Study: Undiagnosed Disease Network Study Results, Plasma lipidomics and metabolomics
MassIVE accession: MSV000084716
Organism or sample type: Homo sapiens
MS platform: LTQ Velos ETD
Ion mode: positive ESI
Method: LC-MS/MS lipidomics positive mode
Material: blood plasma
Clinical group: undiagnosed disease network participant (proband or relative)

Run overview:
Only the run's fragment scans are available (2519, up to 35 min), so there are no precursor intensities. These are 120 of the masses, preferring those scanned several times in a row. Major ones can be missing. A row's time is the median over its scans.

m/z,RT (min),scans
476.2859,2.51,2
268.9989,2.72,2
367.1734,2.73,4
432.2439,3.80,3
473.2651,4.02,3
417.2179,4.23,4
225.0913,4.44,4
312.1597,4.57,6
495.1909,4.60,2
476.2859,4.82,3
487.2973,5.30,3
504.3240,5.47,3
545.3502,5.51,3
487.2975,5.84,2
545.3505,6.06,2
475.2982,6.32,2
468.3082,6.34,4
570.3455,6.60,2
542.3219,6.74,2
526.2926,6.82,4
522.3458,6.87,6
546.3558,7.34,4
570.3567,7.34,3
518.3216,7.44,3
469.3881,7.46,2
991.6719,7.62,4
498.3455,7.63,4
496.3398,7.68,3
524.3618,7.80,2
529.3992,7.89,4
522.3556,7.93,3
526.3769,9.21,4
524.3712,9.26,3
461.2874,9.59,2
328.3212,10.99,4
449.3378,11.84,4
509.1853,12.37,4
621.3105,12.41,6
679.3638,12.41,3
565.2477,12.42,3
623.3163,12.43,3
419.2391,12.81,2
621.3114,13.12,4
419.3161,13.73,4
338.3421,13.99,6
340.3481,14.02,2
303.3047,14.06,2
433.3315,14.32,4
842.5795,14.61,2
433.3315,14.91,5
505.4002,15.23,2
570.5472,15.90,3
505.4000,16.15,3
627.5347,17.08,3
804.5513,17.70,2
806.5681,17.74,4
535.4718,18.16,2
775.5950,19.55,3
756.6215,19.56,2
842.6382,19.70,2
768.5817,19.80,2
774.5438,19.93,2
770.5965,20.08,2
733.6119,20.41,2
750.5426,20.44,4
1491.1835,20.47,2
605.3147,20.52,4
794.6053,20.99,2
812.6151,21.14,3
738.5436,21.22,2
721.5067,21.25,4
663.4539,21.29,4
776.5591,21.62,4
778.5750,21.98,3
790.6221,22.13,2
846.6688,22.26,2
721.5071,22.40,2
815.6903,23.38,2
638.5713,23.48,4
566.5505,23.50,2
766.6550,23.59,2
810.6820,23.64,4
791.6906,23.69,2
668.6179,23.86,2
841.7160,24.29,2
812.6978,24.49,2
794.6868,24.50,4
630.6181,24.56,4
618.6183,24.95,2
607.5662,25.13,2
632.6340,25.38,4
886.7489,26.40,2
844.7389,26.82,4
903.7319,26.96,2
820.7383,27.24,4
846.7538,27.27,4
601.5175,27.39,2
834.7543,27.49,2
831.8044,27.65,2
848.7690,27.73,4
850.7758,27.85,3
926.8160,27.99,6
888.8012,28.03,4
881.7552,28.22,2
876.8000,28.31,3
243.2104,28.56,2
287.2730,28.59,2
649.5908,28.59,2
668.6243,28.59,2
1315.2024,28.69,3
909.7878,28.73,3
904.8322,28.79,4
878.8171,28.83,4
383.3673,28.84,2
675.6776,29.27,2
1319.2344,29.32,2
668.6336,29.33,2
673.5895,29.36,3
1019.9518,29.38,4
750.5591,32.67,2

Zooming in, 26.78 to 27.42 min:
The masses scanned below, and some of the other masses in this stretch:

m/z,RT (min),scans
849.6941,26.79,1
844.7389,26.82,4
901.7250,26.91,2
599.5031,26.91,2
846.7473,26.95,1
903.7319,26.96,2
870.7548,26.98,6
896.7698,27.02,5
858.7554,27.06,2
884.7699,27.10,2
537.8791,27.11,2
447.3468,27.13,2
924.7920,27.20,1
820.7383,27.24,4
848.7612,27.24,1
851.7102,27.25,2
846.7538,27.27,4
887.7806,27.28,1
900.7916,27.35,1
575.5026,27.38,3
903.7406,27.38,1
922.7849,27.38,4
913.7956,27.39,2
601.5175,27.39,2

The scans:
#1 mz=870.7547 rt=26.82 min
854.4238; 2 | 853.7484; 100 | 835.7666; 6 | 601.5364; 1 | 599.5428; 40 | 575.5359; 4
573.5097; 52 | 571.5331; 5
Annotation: Fragment formulas: 599.5428 C40H71O3+, 573.5097 C34H69O6+. Ion formula probably C55H100NO6+.

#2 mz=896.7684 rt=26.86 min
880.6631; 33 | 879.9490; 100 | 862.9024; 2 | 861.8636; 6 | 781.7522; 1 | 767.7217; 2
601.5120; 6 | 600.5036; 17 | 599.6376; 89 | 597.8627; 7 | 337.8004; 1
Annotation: Ion formula probably C57H102NO6+. Much of the strong signal is not assigned to this ion.

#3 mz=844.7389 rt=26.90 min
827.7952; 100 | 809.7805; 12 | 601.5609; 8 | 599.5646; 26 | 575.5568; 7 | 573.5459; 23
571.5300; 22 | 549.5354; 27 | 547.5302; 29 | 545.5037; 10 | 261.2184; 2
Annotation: The ion is C53H98NO6+. A better scan would help confirm this.

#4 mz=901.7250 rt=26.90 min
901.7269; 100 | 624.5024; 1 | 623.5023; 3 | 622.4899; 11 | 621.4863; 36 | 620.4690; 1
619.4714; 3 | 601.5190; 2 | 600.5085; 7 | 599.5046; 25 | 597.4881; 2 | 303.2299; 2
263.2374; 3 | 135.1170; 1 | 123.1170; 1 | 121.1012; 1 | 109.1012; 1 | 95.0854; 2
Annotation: Assigned ions: 599.5046 C39H67O4+, 263.2374 C18H31O+, 95.0854 C7H11+. Ion formula probably C57H98NaO6+.

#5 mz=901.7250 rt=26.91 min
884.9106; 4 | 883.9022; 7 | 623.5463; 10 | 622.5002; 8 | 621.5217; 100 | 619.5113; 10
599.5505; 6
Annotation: Ion formula probably C57H98NaO6+.

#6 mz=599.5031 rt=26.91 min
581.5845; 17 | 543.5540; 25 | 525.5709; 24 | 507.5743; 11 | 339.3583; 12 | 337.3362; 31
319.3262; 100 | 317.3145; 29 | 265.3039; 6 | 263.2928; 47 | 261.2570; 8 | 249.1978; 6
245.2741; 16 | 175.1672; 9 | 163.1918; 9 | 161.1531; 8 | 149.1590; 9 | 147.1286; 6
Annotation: Fragment formulas: 261.2570 C19H33+, 161.1531 C9H21O2+. Ion formula probably C39H67O4+.

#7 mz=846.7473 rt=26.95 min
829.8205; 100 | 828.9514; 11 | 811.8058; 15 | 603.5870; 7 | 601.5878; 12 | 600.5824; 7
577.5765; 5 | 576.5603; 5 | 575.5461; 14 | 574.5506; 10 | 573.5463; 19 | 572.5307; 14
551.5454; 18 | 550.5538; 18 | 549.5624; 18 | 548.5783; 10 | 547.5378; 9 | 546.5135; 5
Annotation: Ion formula probably C53H98NO6+. The selected precursor is its M+2 isotope peak.

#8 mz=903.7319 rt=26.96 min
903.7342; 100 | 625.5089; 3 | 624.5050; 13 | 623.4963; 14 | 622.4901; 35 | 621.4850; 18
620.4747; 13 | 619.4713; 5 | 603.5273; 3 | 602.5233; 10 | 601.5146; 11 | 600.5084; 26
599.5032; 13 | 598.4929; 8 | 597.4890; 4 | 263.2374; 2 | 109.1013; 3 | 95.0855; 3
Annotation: Small ions: 109.1013 C8H13+, 95.0855 C7H11+. No formula scored well. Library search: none.

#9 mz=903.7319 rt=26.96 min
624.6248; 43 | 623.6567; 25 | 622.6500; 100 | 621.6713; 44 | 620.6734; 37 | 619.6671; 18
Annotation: Ion formula probably C57H98NaO6+. The selected precursor is its M+2 isotope peak.

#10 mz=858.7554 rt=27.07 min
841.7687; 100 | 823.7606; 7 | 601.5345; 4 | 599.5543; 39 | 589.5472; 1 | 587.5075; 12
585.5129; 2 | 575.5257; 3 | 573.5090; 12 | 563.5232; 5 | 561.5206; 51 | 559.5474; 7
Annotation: The ion is C54H100NO6+. A better scan would help confirm this. Much of the strong signal is not assigned to this ion.

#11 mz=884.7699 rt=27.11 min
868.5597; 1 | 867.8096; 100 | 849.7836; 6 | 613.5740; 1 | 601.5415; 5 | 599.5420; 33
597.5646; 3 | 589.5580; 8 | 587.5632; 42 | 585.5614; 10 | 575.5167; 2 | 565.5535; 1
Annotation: Ion formula probably C56H102NO6+. A better scan would help confirm this. Much of the strong signal is not assigned to this ion.

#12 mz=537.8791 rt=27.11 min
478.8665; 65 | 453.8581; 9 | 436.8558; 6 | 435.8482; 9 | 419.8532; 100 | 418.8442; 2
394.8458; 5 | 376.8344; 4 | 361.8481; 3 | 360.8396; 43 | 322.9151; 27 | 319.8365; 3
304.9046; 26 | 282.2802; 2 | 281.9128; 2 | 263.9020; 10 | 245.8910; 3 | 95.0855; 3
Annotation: Reads as inorganic or metal-containing ion.

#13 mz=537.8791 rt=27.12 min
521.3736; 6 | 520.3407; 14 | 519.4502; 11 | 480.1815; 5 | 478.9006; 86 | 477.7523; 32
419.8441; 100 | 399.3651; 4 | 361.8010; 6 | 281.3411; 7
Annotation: Reads as inorganic or metal-containing ion. A better scan would help confirm this.

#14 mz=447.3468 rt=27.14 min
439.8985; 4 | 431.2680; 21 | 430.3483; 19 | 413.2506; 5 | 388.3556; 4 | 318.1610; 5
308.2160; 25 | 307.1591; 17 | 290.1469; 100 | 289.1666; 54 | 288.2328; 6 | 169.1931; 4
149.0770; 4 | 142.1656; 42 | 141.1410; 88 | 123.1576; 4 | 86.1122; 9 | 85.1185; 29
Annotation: Ion formula probably C28H47O4+. A better scan would help confirm this. Much of the strong signal is not assigned to this ion.

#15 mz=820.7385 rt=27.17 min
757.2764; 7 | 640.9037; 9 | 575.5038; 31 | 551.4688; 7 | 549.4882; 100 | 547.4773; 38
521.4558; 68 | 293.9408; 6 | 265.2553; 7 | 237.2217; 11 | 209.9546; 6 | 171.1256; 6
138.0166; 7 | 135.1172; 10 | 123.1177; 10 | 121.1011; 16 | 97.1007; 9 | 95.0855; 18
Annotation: Fragment formulas: 549.4882 C35H65O4+, 521.4558 C33H61O4+. Level 3: TG 48:2 | C51H94O6 | [M+NH4]+. Only the total of carbons and double bonds is known.

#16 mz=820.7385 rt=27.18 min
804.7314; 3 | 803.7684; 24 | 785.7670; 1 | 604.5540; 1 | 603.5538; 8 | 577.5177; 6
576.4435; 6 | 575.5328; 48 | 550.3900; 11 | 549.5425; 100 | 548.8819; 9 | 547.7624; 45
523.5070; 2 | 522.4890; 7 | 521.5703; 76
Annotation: Peaks explained: 603.5538 C36H75O6+, 522.4890 C33H64NO3+. Ion formula probably C51H98NO6+.

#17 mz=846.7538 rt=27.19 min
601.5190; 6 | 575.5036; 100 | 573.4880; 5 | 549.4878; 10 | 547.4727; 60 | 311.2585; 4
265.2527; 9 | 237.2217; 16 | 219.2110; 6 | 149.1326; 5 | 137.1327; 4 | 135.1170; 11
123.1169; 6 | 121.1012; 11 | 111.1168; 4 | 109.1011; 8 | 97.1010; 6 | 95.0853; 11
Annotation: Assigned product ions: 575.5036 C37H67O4+, 547.4727 C35H63O4+, 237.2217 C16H29O+, 135.1170 C10H15+, 121.1012 C9H13+, 95.0853 C7H11+. triacylglycerol; TG 50:3; C53H96O6; [M+NH4]+.

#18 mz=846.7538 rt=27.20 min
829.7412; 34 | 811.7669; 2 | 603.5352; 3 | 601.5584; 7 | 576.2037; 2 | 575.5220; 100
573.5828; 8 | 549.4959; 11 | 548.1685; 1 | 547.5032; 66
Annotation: The ion is C53H100NO6+. A better scan would help confirm this.

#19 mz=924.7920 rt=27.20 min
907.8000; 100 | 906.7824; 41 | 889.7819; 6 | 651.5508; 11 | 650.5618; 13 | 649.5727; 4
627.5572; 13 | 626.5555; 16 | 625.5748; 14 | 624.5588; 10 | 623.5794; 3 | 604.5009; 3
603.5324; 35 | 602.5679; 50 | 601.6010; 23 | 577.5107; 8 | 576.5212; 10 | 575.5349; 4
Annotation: Mass differences fit H2O to 906.7824. The ion is C59H104NO6+. The selected precursor is its M+2 isotope peak.

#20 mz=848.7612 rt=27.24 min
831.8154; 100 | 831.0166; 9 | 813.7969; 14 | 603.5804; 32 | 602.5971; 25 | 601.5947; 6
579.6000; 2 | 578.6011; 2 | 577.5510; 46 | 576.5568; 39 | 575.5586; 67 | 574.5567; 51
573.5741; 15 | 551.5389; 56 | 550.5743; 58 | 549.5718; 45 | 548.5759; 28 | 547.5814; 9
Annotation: Ion formula probably C53H100NO6+. The selected precursor is its M+2 isotope peak.

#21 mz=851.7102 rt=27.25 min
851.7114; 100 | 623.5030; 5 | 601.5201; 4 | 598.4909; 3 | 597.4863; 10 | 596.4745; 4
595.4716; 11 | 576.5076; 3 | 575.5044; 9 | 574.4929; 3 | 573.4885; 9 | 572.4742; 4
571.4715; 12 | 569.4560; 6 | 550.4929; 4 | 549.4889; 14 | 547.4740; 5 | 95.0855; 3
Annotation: Comes out with scan 17, and the two masses fit one molecule, C53H96O6, as [M+NH4]+ there and [M+Na]+ here. That would make the ion C53H96NaO6+.

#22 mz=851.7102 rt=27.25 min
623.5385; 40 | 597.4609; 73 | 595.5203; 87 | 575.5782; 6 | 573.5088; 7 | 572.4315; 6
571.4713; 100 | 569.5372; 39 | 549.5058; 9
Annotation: Comes out with scan 17, and the two masses fit one molecule, C53H96O6, as [M+NH4]+ there and [M+Na]+ here. The ion is then C53H96NaO6+.

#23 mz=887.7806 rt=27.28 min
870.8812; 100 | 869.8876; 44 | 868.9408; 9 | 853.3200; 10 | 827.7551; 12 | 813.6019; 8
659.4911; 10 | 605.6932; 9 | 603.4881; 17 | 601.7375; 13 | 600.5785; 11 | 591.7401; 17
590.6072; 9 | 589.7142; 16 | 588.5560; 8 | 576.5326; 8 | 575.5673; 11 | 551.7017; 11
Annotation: Ion formula probably C55H103N2O6+. This ion alone may not settle the call.

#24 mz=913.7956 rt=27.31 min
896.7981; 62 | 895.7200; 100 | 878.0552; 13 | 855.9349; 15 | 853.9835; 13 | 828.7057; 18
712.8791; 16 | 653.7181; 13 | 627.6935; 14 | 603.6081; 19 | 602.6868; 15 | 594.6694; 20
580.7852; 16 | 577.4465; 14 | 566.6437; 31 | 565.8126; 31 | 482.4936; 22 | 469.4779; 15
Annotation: Ion formula probably C57H105N2O6+. This ion alone may not settle the call.

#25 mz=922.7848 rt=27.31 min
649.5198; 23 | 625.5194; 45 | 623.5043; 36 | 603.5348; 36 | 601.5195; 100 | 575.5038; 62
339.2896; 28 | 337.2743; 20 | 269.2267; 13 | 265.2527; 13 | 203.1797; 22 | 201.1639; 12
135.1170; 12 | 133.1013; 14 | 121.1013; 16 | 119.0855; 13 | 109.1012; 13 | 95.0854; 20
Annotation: Assigned ions: 601.5195 C39H69O4+, 575.5038 C37H67O4+. Lipid: TG 56:7 (C59H100O6, [M+NH4]+).

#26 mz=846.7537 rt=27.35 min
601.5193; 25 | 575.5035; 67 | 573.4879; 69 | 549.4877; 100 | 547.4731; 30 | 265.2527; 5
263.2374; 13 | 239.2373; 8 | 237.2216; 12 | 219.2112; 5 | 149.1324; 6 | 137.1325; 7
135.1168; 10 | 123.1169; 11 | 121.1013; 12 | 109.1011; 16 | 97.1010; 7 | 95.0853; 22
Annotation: Fragments: 573.4879 C37H65O4+, 549.4877 C35H65O4+. Lipid: TG 50:3 (C53H96O6, [M+NH4]+). Only the total of carbons and double bonds is known.

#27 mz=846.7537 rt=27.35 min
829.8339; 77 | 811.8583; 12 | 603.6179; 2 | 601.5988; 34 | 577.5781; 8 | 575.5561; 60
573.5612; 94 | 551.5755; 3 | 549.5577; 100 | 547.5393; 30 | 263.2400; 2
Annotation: The ion is C53H100NO6+. A better scan would help confirm this.

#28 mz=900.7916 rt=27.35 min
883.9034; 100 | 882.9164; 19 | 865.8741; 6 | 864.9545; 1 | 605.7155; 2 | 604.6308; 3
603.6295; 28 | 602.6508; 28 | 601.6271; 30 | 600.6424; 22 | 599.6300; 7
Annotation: Ion formula probably C57H104NO6+. The selected precursor is its M+2 isotope peak.

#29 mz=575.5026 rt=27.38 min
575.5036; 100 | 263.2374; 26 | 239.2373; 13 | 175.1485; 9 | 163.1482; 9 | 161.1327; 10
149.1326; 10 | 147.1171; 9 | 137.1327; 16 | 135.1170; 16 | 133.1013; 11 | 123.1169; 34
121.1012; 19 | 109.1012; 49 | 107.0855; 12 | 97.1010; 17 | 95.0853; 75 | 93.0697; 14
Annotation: Peaks explained: 123.1169 C9H15+, 109.1012 C8H13+, 95.0853 C7H11+. The ion is C37H67O4+. Class: Glycerolipids.

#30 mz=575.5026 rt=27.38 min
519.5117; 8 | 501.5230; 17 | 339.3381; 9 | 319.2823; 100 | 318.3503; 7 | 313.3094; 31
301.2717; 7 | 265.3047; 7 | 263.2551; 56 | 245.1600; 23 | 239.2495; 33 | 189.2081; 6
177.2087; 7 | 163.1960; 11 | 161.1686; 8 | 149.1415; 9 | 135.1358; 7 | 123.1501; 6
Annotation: The ion is C37H67O4+. A better scan would help confirm this.

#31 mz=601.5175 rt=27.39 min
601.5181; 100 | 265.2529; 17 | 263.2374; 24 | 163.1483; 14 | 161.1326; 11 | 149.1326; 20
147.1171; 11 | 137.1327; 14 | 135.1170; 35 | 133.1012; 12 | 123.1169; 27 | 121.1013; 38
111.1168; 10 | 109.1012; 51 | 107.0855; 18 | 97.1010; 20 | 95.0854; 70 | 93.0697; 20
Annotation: Fragments: 135.1170 C10H15+, 121.1013 C9H13+, 109.1012 C8H13+, 95.0854 C7H11+. Ion C39H69O4+, likely [M+H-H2O]+ of C39H70O5; structure open.

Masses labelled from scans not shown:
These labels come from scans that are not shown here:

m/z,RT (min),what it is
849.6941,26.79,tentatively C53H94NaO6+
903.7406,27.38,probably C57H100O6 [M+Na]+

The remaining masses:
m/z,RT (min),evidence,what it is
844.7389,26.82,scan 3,probably C53H98NO6+
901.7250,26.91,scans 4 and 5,tentatively C57H98NaO6+
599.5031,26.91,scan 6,tentatively C39H67O4+
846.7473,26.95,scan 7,perhaps an isotope peak of C53H98NO6+
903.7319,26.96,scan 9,perhaps an isotope peak of C57H98NaO6+
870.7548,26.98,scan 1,tentatively C55H100NO6+
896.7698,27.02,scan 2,tentatively C57H102NO6+ (the spectrum may be mixed)
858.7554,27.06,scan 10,probably C54H100NO6+ (the spectrum may be mixed)
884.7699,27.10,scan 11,tentatively C56H102NO6+ (the spectrum may be mixed)
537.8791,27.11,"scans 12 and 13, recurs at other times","probably an inorganic or metal-containing ion (perhaps background, or a peak's tail)"
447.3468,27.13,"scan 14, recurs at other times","tentatively C28H47O4+ (the spectrum may be mixed) (perhaps background, or a peak's tail)"
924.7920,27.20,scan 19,perhaps an isotope peak of C59H104NO6+
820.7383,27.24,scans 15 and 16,"TG 48:2, C51H94O6 [M+NH4]+"
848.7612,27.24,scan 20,perhaps an isotope peak of C53H100NO6+
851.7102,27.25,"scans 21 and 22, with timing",probably [M+Na]+ of the molecule that gives 846.7538 (TG 50:3)
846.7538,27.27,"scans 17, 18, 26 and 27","TG 50:3, C53H96O6 [M+NH4]+"
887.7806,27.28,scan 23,tentatively C55H103N2O6+
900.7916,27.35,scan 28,perhaps an isotope peak of C57H104NO6+
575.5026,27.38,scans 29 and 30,C37H67O4+
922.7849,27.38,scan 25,"TG 56:7, C59H100O6 [M+NH4]+"
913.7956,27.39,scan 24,tentatively C57H105N2O6+
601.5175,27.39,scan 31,probably C39H70O5 [M+H-H2O]+

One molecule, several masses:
- At 27.27 min, 2 masses probably come from one molecule, TG 50:3 (C53H96O6): 846.7538 [M+NH4]+ and 851.7102 [M+Na]+.